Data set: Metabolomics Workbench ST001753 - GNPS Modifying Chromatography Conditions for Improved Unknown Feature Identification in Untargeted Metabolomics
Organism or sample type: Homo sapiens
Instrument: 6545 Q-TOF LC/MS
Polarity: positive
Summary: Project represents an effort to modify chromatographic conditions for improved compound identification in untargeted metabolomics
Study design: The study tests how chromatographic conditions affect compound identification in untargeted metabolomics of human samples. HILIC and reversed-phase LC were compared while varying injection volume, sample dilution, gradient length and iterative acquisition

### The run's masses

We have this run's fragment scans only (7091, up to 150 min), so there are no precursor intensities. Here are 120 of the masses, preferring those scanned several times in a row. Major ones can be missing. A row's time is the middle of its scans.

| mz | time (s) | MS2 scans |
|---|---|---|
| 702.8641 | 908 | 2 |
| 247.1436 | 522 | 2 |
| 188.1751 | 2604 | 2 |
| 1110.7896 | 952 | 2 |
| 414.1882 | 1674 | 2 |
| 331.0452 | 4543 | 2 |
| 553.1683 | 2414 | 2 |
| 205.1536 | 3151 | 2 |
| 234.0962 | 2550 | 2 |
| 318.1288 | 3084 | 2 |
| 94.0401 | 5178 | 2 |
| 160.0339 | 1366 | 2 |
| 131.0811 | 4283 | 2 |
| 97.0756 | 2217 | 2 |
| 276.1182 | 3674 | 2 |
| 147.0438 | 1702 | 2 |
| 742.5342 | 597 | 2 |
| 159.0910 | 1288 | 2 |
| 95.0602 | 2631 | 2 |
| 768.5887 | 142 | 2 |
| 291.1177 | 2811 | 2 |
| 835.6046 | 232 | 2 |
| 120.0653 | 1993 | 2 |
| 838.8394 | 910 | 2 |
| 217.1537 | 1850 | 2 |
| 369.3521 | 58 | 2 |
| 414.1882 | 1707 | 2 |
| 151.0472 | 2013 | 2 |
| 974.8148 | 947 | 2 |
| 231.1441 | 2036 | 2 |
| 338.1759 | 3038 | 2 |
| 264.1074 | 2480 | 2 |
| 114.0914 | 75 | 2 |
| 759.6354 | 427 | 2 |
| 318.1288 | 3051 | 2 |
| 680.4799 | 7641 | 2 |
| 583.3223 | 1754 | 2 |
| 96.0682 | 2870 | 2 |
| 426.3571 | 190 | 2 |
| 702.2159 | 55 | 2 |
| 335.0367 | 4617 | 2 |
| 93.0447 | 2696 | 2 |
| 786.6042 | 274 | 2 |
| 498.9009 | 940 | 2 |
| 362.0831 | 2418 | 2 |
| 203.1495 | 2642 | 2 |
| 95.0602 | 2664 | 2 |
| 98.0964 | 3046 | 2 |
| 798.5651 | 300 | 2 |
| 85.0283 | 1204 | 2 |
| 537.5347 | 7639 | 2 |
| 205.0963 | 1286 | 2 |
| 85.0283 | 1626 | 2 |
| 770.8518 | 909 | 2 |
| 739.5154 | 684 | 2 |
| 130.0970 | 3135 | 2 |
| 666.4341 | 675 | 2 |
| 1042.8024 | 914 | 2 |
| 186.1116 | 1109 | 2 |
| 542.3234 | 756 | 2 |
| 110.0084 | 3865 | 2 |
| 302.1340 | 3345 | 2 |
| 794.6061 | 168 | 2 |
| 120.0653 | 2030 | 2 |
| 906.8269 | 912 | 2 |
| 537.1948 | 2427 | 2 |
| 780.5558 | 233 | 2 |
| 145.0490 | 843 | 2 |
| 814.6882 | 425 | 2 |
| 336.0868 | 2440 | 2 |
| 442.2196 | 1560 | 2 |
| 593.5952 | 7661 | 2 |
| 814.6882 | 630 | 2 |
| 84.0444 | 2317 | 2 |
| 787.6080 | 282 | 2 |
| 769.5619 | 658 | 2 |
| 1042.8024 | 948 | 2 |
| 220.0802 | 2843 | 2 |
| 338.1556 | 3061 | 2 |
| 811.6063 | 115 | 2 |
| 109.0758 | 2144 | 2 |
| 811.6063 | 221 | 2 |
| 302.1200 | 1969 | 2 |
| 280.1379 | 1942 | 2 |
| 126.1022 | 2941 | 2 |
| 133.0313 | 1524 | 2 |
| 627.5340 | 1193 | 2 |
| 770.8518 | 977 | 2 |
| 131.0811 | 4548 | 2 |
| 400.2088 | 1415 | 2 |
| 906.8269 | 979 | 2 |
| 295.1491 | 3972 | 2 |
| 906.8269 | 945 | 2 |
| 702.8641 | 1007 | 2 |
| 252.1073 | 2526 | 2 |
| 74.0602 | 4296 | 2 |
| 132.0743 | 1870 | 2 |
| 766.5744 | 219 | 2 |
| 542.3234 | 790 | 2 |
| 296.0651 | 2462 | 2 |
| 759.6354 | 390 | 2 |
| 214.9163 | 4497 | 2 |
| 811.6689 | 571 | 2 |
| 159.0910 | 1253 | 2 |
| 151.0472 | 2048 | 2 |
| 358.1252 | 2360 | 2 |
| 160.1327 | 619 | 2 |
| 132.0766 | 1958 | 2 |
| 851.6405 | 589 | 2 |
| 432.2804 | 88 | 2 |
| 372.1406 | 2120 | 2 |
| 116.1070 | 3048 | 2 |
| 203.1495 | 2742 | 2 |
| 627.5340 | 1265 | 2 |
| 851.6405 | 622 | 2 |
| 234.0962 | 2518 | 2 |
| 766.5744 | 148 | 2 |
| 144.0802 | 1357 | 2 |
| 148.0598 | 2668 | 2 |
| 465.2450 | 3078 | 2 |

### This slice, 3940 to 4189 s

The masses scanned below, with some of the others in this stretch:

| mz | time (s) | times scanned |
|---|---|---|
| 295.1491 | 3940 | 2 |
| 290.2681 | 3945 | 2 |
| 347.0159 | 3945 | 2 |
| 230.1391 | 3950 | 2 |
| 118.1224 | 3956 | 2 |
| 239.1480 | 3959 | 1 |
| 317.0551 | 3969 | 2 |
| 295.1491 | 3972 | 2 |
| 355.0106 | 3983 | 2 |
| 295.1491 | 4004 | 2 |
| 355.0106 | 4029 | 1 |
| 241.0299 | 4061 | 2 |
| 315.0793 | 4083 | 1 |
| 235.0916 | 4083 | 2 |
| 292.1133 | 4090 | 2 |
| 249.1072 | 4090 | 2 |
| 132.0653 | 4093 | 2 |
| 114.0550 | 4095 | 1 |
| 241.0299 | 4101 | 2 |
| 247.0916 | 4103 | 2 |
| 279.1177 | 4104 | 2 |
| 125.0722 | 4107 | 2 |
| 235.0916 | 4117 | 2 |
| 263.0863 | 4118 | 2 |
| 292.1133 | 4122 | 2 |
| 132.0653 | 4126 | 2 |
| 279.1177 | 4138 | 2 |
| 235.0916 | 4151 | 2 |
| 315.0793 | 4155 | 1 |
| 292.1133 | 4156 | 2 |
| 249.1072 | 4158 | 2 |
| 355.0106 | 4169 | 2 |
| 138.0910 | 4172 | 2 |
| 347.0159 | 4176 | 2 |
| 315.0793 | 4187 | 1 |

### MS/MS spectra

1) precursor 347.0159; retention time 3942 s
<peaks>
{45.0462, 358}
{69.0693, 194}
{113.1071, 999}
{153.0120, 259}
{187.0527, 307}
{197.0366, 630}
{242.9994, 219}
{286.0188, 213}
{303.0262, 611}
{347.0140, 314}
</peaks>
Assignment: Precursor loses CO2 to 303.0262. Low-mass fragments fit 113.1071 C6H13N2+, 69.0693 C5H9+. Ranked ion formulas (unconfirmed): C9H14N2NaO7P2+ 0.08.

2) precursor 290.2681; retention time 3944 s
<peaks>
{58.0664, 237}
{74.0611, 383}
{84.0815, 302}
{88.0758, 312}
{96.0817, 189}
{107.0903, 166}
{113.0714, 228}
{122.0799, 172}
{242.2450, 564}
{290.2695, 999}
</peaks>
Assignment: Ion formula probably C16H36NO3+.

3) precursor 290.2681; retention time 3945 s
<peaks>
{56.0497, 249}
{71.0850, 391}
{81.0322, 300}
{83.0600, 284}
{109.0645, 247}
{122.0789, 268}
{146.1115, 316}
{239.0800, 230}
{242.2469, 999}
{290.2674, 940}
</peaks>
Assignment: Ion formula probably C16H36NO3+.
Peak assignments: 290.2674 = precursor; 242.2469 = C15H32NO+ (CH4O2 lost); 109.0645 = C7H9O+; 81.0322 = C5H5O+; 71.0850 = C5H11+; 56.0497 = C3H6N+
Chance of each structure for C16H32O3 [M+NH4]+: hydroxyhexadecanoate, CCCCCCCCCCCCCCC(O)C(=O)O 7%; Hexadecanoic acid, 8-hydroxy-, (S)-, CCCCCCCCC(O)CCCCCCC(=O)O 4%; something else 89%

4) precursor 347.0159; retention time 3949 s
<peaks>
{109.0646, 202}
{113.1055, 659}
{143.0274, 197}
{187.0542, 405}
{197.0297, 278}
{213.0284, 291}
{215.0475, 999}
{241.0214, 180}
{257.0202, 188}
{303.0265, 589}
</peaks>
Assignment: [M+H]+ of C12H6ClF3N4O3, probably O=C(O)c1cnn(-c2nc3cc(OC(F)(F)F)c(Cl)cc3[nH]2)c1.
Peak assignments: 303.0265 = C11H7ClF3N4O+ (CO2 lost); 257.0202 = C12H6ClN4O+; 241.0214 = C10H4F3N2O2+; 215.0475 = C11H6FN3O+•; 109.0646 = C5H7N3+•
Chance of each structure for C12H6ClF3N4O3 [M+H]+: O=C(O)c1cnn(-c2nc3cc(OC(F)(F)F)c(Cl)cc3[nH]2)c1 79%; something else 21%

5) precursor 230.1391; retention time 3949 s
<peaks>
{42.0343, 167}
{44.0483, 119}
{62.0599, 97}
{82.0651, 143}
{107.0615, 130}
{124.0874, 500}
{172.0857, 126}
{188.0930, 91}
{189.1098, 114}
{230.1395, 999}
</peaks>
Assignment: Ion formula probably C12H16N5+.
Peak assignments: 230.1395 = precursor; 188.0930 = C9H10N5+ (C3H6 lost); 172.0857 = C10H10N3+ (C2H6N2 lost); 124.0874 = C6H10N3+; 107.0615 = C6H7N2+; 82.0651 = C5H8N+; 44.0483 = C2H6N+; 42.0343 = C2H4N+

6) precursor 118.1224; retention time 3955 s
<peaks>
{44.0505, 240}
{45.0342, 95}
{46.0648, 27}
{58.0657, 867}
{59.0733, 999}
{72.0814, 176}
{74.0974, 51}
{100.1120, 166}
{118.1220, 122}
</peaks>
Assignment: [M+H]+ of C6H15NO, probably N,N-Diethylethanolamine, CCN(CC)CCO.
Peak assignments: 118.1220 = precursor; 100.1120 = C6H14N+ (H2O lost); 74.0974 = C4H12N+ (C2H4O lost); 72.0814 = C4H10N+ (C2H6O lost); 58.0657 = C3H8N+ (C3H8O lost); 45.0342 = C2H5O+ (C4H11N lost); 44.0505 = C2H6N+ (C4H10O lost)
Chance of each structure for C6H15NO [M+H]+: N,N-Diethylethanolamine, CCN(CC)CCO 80%; something else 20%

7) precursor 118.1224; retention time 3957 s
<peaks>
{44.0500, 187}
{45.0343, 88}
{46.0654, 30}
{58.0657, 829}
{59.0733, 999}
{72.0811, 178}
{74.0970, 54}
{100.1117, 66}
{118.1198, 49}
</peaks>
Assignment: [M+H]+ of C6H15NO, probably N,N-Diethylethanolamine, CCN(CC)CCO.
Peak assignments: 100.1117 = C6H14N+ (H2O lost); 74.0970 = C4H12N+ (C2H4O lost); 72.0811 = C4H10N+ (C2H6O lost); 58.0657 = C3H8N+ (C3H8O lost); 45.0343 = C2H5O+ (C4H11N lost); 44.0500 = C2H6N+ (C4H10O lost)
Chance of each structure for C6H15NO [M+H]+: N,N-Diethylethanolamine, CCN(CC)CCO 80%; something else 20%

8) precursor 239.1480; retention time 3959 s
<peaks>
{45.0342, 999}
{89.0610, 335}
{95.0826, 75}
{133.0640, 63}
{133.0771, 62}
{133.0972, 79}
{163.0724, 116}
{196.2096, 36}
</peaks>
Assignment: Ion formula probably C10H23O6+. This spectrum alone may not be enough to confirm it.
Peak assignments: 45.0342 = C2H5O+
Chance of each structure for C10H22O6 [M+H]+: pentaethylene glycol, OCCOCCOCCOCCOCCO 47%; something else 53%

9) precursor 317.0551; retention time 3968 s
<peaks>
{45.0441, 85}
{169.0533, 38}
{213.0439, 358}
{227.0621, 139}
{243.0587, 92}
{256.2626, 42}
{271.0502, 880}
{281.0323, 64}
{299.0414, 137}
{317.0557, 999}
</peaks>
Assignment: Precursor loses CH2O2 to 271.0502. Ranked ion formulas (unconfirmed): C13H14N2NaO4S+ 0.10.

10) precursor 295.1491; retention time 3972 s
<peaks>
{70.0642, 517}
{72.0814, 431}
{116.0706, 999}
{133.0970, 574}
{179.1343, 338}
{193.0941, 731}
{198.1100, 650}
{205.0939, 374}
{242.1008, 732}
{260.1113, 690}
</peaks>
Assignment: Precursor loses H2O + NH3 to 260.1113, C6H10O5 to 133.0970. Ranked ion formulas (unconfirmed): C11H23N2O7+ 0.51. Top candidate: [M+H]+ of C11H22N2O7. If C11H23N2O7+: assigned product ions: 260.1113 C11H18NO6+, 242.1008 C11H16NO5+, 133.0970 C5H13N2O2+, 116.0706 C5H10NO2+, 72.0814 C4H10N+, 70.0642 C4H8N+.

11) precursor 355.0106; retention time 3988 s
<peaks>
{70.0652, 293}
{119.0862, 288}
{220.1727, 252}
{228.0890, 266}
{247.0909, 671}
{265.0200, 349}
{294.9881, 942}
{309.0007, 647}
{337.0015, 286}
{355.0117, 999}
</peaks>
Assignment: Precursor loses H2O to 337.0015, C2H4O2 to 294.9881. Low-mass fragments fit 119.0862 C9H11+, 70.0652 C4H8N+.

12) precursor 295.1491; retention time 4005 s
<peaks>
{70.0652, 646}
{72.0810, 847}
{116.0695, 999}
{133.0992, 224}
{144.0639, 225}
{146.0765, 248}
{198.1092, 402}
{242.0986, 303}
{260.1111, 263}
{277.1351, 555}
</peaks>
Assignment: Ion formula probably C11H23N2O7+. This spectrum alone may not be enough to confirm it.
Peak assignments: 260.1111 = C11H18NO6+ (H2O + NH3 lost); 116.0695 = C5H10NO2+; 72.0810 = C4H10N+; 70.0652 = C4H8N+

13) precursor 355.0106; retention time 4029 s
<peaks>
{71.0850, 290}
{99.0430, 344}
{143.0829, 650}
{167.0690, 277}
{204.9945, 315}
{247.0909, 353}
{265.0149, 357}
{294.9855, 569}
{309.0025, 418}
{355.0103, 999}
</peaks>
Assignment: Low-mass fragments fit 71.0850 C5H11+.

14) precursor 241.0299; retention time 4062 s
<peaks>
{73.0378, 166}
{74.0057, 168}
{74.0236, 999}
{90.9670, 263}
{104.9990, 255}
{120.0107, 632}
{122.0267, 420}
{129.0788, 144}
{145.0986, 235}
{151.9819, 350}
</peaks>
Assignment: Tentative: Cystine (C6H12N2O4S2, [M+H]+), NC(CSSCC(N)C(=O)O)C(=O)O, or a close isomer.
Peak assignments: 122.0267 = C3H8NO2S+; 120.0107 = C3H6NO2S+; 74.0236 = C2H4NO2+; 74.0057 = C2H4NS+

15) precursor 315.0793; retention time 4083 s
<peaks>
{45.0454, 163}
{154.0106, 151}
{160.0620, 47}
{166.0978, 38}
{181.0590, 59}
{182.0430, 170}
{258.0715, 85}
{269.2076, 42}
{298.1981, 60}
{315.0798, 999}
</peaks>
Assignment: [M+Na]+ of C10H16N2O8, probably EDTA, O=C(O)CN(CCN(CC(=O)O)CC(=O)O)CC(=O)O. Class: Carboxylic acids and derivatives.
Peak assignments: 315.0798 = precursor; 182.0430 = C6H9NNaO4+; 181.0590 = C6H10N2NaO3+; 166.0978 = C10H14O2+•; 160.0620 = C9H8N2O+•; 154.0106 = C4H5NNaO4+
Chance of each structure for C10H16N2O8 [M+Na]+: EDTA, O=C(O)CN(CCN(CC(=O)O)CC(=O)O)CC(=O)O 71%; something else 29%

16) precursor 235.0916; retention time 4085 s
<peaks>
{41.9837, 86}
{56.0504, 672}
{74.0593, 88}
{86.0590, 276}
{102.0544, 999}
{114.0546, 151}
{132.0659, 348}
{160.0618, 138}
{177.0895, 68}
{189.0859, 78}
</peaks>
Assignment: Tentatively Ethylenediaminetriacetic acid, O=C(O)CNCCN(CC(=O)O)CC(=O)O or a related isomer (C8H14N2O6, [M+H]+).
Peak assignments: 189.0859 = C7H13N2O4+ (CH2O2 lost); 132.0659 = C5H10NO3+; 114.0546 = C5H8NO2+; 102.0544 = C4H8NO2+; 86.0590 = C4H8NO+; 74.0593 = C3H8NO+; 56.0504 = C3H6N+
Chance of each structure for C8H14N2O6 [M+H]+: Ethylenediaminetriacetic acid, O=C(O)CNCCN(CC(=O)O)CC(=O)O 40%; something else 60%

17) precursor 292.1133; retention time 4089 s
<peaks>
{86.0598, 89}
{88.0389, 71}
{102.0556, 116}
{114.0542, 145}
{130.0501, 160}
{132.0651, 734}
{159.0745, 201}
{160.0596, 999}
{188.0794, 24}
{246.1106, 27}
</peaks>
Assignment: Tentatively NC(=O)CN(CCN(CC(=O)O)CC(=O)O)CC(=O)O or a related isomer (C10H17N3O7, [M+H]+).
Peak assignments: 160.0596 = C6H10NO4+; 132.0651 = C5H10NO3+; 130.0501 = C5H8NO3+; 114.0542 = C5H8NO2+; 102.0556 = C4H8NO2+; 88.0389 = C3H6NO2+; 86.0598 = C4H8NO+
Chance of each structure for C10H17N3O7 [M+H]+: NC(=O)CN(CCN(CC(=O)O)CC(=O)O)CC(=O)O 42%; something else 58%

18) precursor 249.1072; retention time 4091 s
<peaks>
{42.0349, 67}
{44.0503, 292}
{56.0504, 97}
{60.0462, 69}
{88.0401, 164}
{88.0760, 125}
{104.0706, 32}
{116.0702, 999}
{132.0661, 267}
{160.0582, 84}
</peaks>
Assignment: Ion C9H17N2O6+, likely [M+H]+ of C9H16N2O6; structure open. Class: Carboxylic acids and derivatives.
Peak assignments: 132.0661 = C5H10NO3+; 116.0702 = C5H10NO2+; 88.0760 = C4H10NO+; 88.0401 = C3H6NO2+; 56.0504 = C3H6N+; 44.0503 = C2H6N+; 42.0349 = C2H4N+
Chance of each structure for C9H16N2O6 [M+H]+: 2-[2-[bis(carboxymethyl)amino]ethyl-methylamino]acetic acid, CN(CCN(CC(=O)O)CC(=O)O)CC(=O)O 38%; CC(NCCN(CC(=O)O)CC(=O)O)C(=O)O (in silico) 3%; something else 59%

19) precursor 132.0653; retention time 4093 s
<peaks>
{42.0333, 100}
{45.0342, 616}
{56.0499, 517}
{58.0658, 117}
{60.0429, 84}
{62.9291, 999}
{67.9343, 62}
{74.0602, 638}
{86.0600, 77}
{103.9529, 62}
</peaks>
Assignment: Ion C5H10NO3+, likely [M+H]+ of C5H9NO3; structure open.
Peak assignments: 86.0600 = C4H8NO+ (CH2O2 lost); 74.0602 = C3H8NO+ (C2H2O2 lost); 58.0658 = C3H8N+ (C2H2O3 lost); 56.0499 = C3H6N+ (C2H4O3 lost); 45.0342 = C2H5O+ (C3H5NO2 lost); 42.0333 = C2H4N+ (C3H6O3 lost)
Chance of each structure for C5H9NO3 [M+H]+: 3-(2-hydroxyethyl)-1,3-oxazolidin-5-one, O=C1CN(CCO)CO1 8%; 3-(2-hydroxyethyl)-1,3-oxazolidin-4-one, O=C1COCN1CCO 5%; something else 87%

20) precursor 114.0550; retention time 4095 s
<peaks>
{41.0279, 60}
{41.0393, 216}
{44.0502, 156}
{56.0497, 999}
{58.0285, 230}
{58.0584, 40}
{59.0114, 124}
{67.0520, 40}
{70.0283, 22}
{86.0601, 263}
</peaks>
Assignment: Ion C5H8NO2+, likely [M+H]+ of C5H7NO2; structure open.
Peak assignments: 86.0601 = C4H8NO+ (CO lost); 58.0285 = C2H4NO+ (C3H4O lost); 56.0497 = C3H6N+ (C2H2O2 lost); 44.0502 = C2H6N+ (C3H2O2 lost); 41.0393 = C3H5+ (C2H3NO2 lost)
Chance of each structure for C5H7NO2 [M+H]+: N-Methylsuccinimide, CN1C(=O)CCC1=O 18%; 2-ethylidene-1,3-oxazolidin-4-one, CC=C1NC(=O)CO1 3%; something else 79%

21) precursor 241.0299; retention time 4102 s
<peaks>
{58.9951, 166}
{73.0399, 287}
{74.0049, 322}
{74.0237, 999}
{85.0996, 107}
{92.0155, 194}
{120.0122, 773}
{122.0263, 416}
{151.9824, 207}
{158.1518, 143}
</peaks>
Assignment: Formula C6H12N2O4S2, ion [M+H]+. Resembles Cystine (NC(CSSCC(N)C(=O)O)C(=O)O) but not peak for peak; possibly an isomer.
Peak assignments: 151.9824 = C3H6NO2S2+ (C3H7NO2 lost); 122.0263 = C3H8NO2S+; 120.0122 = C3H6NO2S+; 92.0155 = C2H6NOS+; 74.0237 = C2H4NO2+; 74.0049 = C2H4NS+

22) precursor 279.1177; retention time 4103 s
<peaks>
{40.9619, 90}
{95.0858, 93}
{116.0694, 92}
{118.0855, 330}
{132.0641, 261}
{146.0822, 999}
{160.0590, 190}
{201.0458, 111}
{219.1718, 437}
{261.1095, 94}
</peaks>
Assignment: Tentatively Hydroxyethylethylenediaminetriacetic acid, O=C(O)CN(CCO)CCN(CC(=O)O)CC(=O)O or a related isomer (C10H18N2O7, [M+H]+).
Peak assignments: 261.1095 = C10H17N2O6+ (H2O lost); 146.0822 = C6H12NO3+; 132.0641 = C5H10NO3+; 118.0855 = C5H12NO2+; 116.0694 = C5H10NO2+; 95.0858 = C7H11+
Chance of each structure for C10H18N2O7 [M+H]+: Hydroxyethylethylenediaminetriacetic acid, O=C(O)CN(CCO)CCN(CC(=O)O)CC(=O)O 45%; something else 55%

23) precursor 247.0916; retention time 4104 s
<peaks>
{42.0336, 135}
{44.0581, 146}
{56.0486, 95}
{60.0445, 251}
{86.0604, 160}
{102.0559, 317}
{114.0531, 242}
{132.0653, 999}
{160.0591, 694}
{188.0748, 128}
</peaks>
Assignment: Ion formula C9H15N2O6+; adduct and structure open.
Peak assignments: 160.0591 = C6H10NO4+ (C3H5NO2 lost); 132.0653 = C5H10NO3+; 102.0559 = C4H8NO2+; 86.0604 = C4H8NO+; 60.0445 = C2H6NO+; 56.0486 = C3H6N+; 42.0336 = C2H4N+
Chance of each structure: O=C(O)CN(CO)CCN(CC(=O)O)CC(=O)O as [M+H-H2O]+ 17%; C=[N+](CCN(CC(=O)O)CC(=O)O)CC(=O)O as [M]+ 6%; something else 77%

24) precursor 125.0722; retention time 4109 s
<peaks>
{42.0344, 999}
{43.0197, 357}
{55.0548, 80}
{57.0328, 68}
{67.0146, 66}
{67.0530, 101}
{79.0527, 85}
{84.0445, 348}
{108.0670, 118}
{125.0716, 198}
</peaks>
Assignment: Low-mass fragments fit 84.0445 C4H6NO+, 57.0328 C3H5O+, 55.0548 C4H7+, 42.0344 C2H4N+.

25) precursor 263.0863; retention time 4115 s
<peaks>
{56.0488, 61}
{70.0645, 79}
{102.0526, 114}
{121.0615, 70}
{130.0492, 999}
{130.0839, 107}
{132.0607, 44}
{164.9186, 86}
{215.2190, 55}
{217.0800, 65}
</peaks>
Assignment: Ion C9H15N2O7+, likely [M+H]+ of C9H14N2O7; structure open.
Peak assignments: 217.0800 = C8H13N2O5+ (CH2O2 lost); 130.0492 = C5H8NO3+; 121.0615 = C3H9N2O3+; 70.0645 = C4H8N+; 56.0488 = C3H6N+
Chance of each structure for C9H14N2O7 [M+H]+: O=CN(CCN(CC(=O)O)CC(=O)O)CC(=O)O (in silico) 21%; something else 79%

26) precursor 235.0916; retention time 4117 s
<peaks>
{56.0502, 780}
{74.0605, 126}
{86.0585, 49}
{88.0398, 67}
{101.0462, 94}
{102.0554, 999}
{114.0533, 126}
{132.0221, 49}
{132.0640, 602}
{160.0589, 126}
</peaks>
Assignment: Precursor loses C2H5NO2 to 160.0589. Low-mass fragments fit 102.0554 C4H8NO2+, 88.0398 C3H6NO2+, 74.0605 C3H8NO+, 56.0502 C3H6N+.

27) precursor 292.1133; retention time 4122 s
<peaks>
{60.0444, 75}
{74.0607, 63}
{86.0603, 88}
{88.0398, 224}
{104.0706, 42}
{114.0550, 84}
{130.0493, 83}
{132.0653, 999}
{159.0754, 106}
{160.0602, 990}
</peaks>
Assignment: Tentatively NC(=O)CN(CCN(CC(=O)O)CC(=O)O)CC(=O)O or a related isomer (C10H17N3O7, [M+H]+).
Peak assignments: 160.0602 = C6H10NO4+; 159.0754 = C6H11N2O3+; 132.0653 = C5H10NO3+; 130.0493 = C5H8NO3+; 114.0550 = C5H8NO2+; 104.0706 = C4H10NO2+; 88.0398 = C3H6NO2+; 86.0603 = C4H8NO+; 74.0607 = C3H8NO+; 60.0444 = C2H6NO+
Chance of each structure for C10H17N3O7 [M+H]+: NC(=O)CN(CCN(CC(=O)O)CC(=O)O)CC(=O)O 42%; something else 58%

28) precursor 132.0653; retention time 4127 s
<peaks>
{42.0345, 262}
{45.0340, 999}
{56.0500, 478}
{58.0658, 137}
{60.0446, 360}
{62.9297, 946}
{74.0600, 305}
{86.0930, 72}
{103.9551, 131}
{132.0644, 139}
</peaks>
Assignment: Ion C5H10NO3+, likely [M+H]+ of C5H9NO3; structure open.
Peak assignments: 132.0644 = precursor; 74.0600 = C3H8NO+ (C2H2O2 lost); 60.0446 = C2H6NO+ (C3H4O2 lost); 58.0658 = C3H8N+ (C2H2O3 lost); 56.0500 = C3H6N+ (C2H4O3 lost); 45.0340 = C2H5O+ (C3H5NO2 lost); 42.0345 = C2H4N+ (C3H6O3 lost)
Chance of each structure for C5H9NO3 [M+H]+: 3-(2-hydroxyethyl)-1,3-oxazolidin-5-one, O=C1CN(CCO)CO1 6%; 2-(1,3-oxazolidin-3-yl)acetic acid, O=C(O)CN1CCOC1 6%; something else 88%

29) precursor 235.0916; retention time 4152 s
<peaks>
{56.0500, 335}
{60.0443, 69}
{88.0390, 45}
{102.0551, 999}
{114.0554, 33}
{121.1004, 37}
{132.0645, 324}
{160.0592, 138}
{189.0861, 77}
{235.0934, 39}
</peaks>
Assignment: [M+H]+ of C8H14N2O6, probably Ethylenediaminetriacetic acid, O=C(O)CNCCN(CC(=O)O)CC(=O)O.
Peak assignments: 235.0934 = precursor; 189.0861 = C7H13N2O4+ (CH2O2 lost); 160.0592 = C6H10NO4+ (*CCN(CC(=O)O)CC(=O)O); 132.0645 = C5H10NO3+; 102.0551 = C4H8NO2+ (*CCNCC(=O)O); 88.0390 = C3H6NO2+; 60.0443 = C2H6NO+; 56.0500 = C3H6N+
Chance of each structure for C8H14N2O6 [M+H]+: Ethylenediaminetriacetic acid, O=C(O)CNCCN(CC(=O)O)CC(=O)O 71%; something else 29%

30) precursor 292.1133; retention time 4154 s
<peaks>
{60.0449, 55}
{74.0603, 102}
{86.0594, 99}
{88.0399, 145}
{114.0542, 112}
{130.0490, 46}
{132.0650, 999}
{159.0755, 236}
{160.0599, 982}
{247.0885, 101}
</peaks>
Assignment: Tentatively NC(=O)CN(CCN(CC(=O)O)CC(=O)O)CC(=O)O or a related isomer (C10H17N3O7, [M+H]+).
Peak assignments: 160.0599 = C6H10NO4+; 159.0755 = C6H11N2O3+; 132.0650 = C5H10NO3+; 130.0490 = C5H8NO3+; 114.0542 = C5H8NO2+; 88.0399 = C3H6NO2+; 86.0594 = C4H8NO+; 74.0603 = C3H8NO+; 60.0449 = C2H6NO+
Chance of each structure for C10H17N3O7 [M+H]+: NC(=O)CN(CCN(CC(=O)O)CC(=O)O)CC(=O)O 42%; something else 58%

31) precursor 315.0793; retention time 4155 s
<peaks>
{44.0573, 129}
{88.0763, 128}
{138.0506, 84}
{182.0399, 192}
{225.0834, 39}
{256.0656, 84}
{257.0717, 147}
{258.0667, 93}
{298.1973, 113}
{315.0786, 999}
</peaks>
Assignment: Ion formula C10H16N2NaO8+; adduct and structure open.

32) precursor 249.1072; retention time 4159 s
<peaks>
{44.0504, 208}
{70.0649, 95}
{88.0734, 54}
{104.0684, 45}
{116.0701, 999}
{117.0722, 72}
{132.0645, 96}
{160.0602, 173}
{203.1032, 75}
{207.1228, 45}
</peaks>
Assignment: Tentatively 2-[2-[bis(carboxymethyl)amino]ethyl-methylamino]acetic acid, CN(CCN(CC(=O)O)CC(=O)O)CC(=O)O or a related isomer (C9H16N2O6, [M+H]+).
Peak assignments: 203.1032 = C8H15N2O4+ (CH2O2 lost); 160.0602 = C6H10NO4+ (C3H7NO2 lost); 132.0645 = C5H10NO3+; 116.0701 = C5H10NO2+; 70.0649 = C4H8N+; 44.0504 = C2H6N+
Chance of each structure for C9H16N2O6 [M+H]+: 2-[2-[bis(carboxymethyl)amino]ethyl-methylamino]acetic acid, CN(CCN(CC(=O)O)CC(=O)O)CC(=O)O 30%; CC(NCCN(CC(=O)O)CC(=O)O)C(=O)O (in silico) 6%; something else 64%

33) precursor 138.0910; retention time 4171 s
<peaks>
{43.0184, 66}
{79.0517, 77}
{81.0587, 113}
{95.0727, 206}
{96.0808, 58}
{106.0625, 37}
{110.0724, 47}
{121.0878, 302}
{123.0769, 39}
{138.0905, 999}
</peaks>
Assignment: Tentatively 1-(1-methyl-3,4-dihydropyridin-1-ium-5-yl)ethanone, CC(=O)C1=C[N+](C)=CCC1 (C8H12NO, [M]+).
Peak assignments: 138.0905 = precursor; 121.0878 = C8H11N+•; 96.0808 = C6H10N+ (C2H2O lost); 43.0184 = C2H3O+ (C6H9N lost)
Chance of each structure for C8H12NO [M]+: 1-(1-methyl-3,4-dihydropyridin-1-ium-5-yl)ethanone, CC(=O)C1=C[N+](C)=CCC1 63%; 1-hydroxy-2,4,6-trimethylpyridin-1-ium, Cc1cc(C)[n+](O)c(C)c1 5%; something else 32%

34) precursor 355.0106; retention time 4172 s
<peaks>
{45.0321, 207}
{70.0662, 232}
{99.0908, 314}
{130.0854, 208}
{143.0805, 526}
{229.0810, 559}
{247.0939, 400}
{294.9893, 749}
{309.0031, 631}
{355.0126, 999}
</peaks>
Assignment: Precursor loses C2H4O2 to 294.9893. Low-mass fragments fit 99.0908 C5H11N2+, 70.0662 C4H8N+. Ranked ion formulas (unconfirmed): C14H16BrN2O2S+ 0.35; C11H13Cl2N2O7+ 0.09.

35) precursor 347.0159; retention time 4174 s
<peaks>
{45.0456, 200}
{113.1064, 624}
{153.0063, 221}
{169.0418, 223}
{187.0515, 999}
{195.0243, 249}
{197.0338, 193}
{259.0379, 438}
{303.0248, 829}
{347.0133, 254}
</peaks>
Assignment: Precursor loses CO2 to 303.0248. Low-mass fragments fit 113.1064 C6H13N2+.

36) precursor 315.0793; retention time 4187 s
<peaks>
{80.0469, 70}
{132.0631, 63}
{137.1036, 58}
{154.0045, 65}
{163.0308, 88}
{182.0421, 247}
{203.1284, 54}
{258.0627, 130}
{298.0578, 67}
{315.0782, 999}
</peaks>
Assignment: Tentatively EDTA, O=C(O)CN(CCN(CC(=O)O)CC(=O)O)CC(=O)O (C10H16N2O8, [M+Na]+).
Peak assignments: 315.0782 = precursor; 182.0421 = C6H9NNaO4+; 137.1036 = C6H14N2Na+; 80.0469 = C3H7NNa+
Chance of each structure for C10H16N2O8 [M+Na]+: EDTA, O=C(O)CN(CCN(CC(=O)O)CC(=O)O)CC(=O)O 58%; something else 42%

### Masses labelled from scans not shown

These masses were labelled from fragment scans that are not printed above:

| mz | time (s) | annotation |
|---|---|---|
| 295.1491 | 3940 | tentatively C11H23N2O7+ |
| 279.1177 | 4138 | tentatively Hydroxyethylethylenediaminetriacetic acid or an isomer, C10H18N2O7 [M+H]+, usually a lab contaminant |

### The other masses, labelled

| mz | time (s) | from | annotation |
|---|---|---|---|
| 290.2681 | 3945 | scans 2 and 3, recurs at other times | tentatively C16H36NO3+ (perhaps background, or a peak's tail) |
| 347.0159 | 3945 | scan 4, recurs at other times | likely O=C(O)c1cnn(-c2nc3cc(OC(F)(F)F)c(Cl)cc3[nH]2)c1, C12H6ClF3N4O3 [M+H]+ (perhaps background, or a peak's tail) |
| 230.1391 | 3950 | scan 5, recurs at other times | tentatively C12H16N5+ (perhaps background, or a peak's tail) |
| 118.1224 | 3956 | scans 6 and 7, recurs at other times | likely N,N-Diethylethanolamine, C6H15NO [M+H]+, usually a lab contaminant (perhaps background, or a peak's tail) |
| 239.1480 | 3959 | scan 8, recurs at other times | tentatively C10H23O6+ (perhaps background, or a peak's tail) |
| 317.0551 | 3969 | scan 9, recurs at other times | not assigned (perhaps background, or a peak's tail) |
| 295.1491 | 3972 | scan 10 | not assigned |
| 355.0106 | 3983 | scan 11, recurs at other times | not assigned (perhaps background, or a peak's tail) |
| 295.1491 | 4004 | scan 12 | tentatively C11H23N2O7+ |
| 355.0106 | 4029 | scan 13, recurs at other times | not assigned (perhaps background, or a peak's tail) |
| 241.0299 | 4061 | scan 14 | tentatively Cystine or an isomer, C6H12N2O4S2 [M+H]+ |
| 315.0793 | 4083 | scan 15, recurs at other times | likely EDTA, C10H16N2O8 [M+Na]+, usually a lab contaminant (perhaps background, or a peak's tail) |
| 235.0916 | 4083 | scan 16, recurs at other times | tentatively Ethylenediaminetriacetic acid or an isomer, C8H14N2O6 [M+H]+ (perhaps background, or a peak's tail) |
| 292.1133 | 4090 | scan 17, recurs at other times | tentatively NC(=O)CN(CCN(CC(=O)O)CC(=O)O)CC(=O)O or an isomer, C10H17N3O7 [M+H]+, usually a lab contaminant (perhaps background, or a peak's tail) |
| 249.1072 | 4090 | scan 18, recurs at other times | probably C9H16N2O6 [M+H]+ (perhaps background, or a peak's tail) |
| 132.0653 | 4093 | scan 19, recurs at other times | probably C5H9NO3 [M+H]+ (perhaps background, or a peak's tail) |
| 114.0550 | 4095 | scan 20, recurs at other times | probably C5H7NO2 [M+H]+ (perhaps background, or a peak's tail) |
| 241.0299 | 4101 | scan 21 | tentatively Cystine or an isomer, C6H12N2O4S2 [M+H]+ |
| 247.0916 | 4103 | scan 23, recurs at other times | C9H15N2O6+ (perhaps background, or a peak's tail) |
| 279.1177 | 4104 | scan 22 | tentatively Hydroxyethylethylenediaminetriacetic acid or an isomer, C10H18N2O7 [M+H]+, usually a lab contaminant |
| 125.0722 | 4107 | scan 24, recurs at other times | not assigned (perhaps background, or a peak's tail) |
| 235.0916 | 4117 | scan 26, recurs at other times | not assigned (perhaps background, or a peak's tail) |
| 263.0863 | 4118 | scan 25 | probably C9H14N2O7 [M+H]+ |
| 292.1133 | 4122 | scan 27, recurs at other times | tentatively NC(=O)CN(CCN(CC(=O)O)CC(=O)O)CC(=O)O or an isomer, C10H17N3O7 [M+H]+, usually a lab contaminant (perhaps background, or a peak's tail) |
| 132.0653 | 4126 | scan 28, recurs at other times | probably C5H9NO3 [M+H]+ (perhaps background, or a peak's tail) |
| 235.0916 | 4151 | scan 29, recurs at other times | likely Ethylenediaminetriacetic acid, C8H14N2O6 [M+H]+ (perhaps background, or a peak's tail) |
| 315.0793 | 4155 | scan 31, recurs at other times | probably C10H16N2NaO8+ (perhaps background, or a peak's tail) |
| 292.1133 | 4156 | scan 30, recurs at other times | tentatively NC(=O)CN(CCN(CC(=O)O)CC(=O)O)CC(=O)O or an isomer, C10H17N3O7 [M+H]+, usually a lab contaminant (perhaps background, or a peak's tail) |
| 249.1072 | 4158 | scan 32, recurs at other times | tentatively 2-[2-[bis(carboxymethyl)amino]ethyl-methylamino]acetic acid or an isomer, C9H16N2O6 [M+H]+, usually a lab contaminant (perhaps background, or a peak's tail) |
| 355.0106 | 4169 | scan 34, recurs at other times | not assigned (perhaps background, or a peak's tail) |
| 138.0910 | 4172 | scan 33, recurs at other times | tentatively 1-(1-methyl-3,4-dihydropyridin-1-ium-5-yl)ethanone, C8H12NO [M]+ (perhaps background, or a peak's tail) |
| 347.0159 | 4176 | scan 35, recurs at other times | not assigned (perhaps background, or a peak's tail) |
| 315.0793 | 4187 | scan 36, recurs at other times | tentatively EDTA, C10H16N2O8 [M+Na]+, usually a lab contaminant (perhaps background, or a peak's tail) |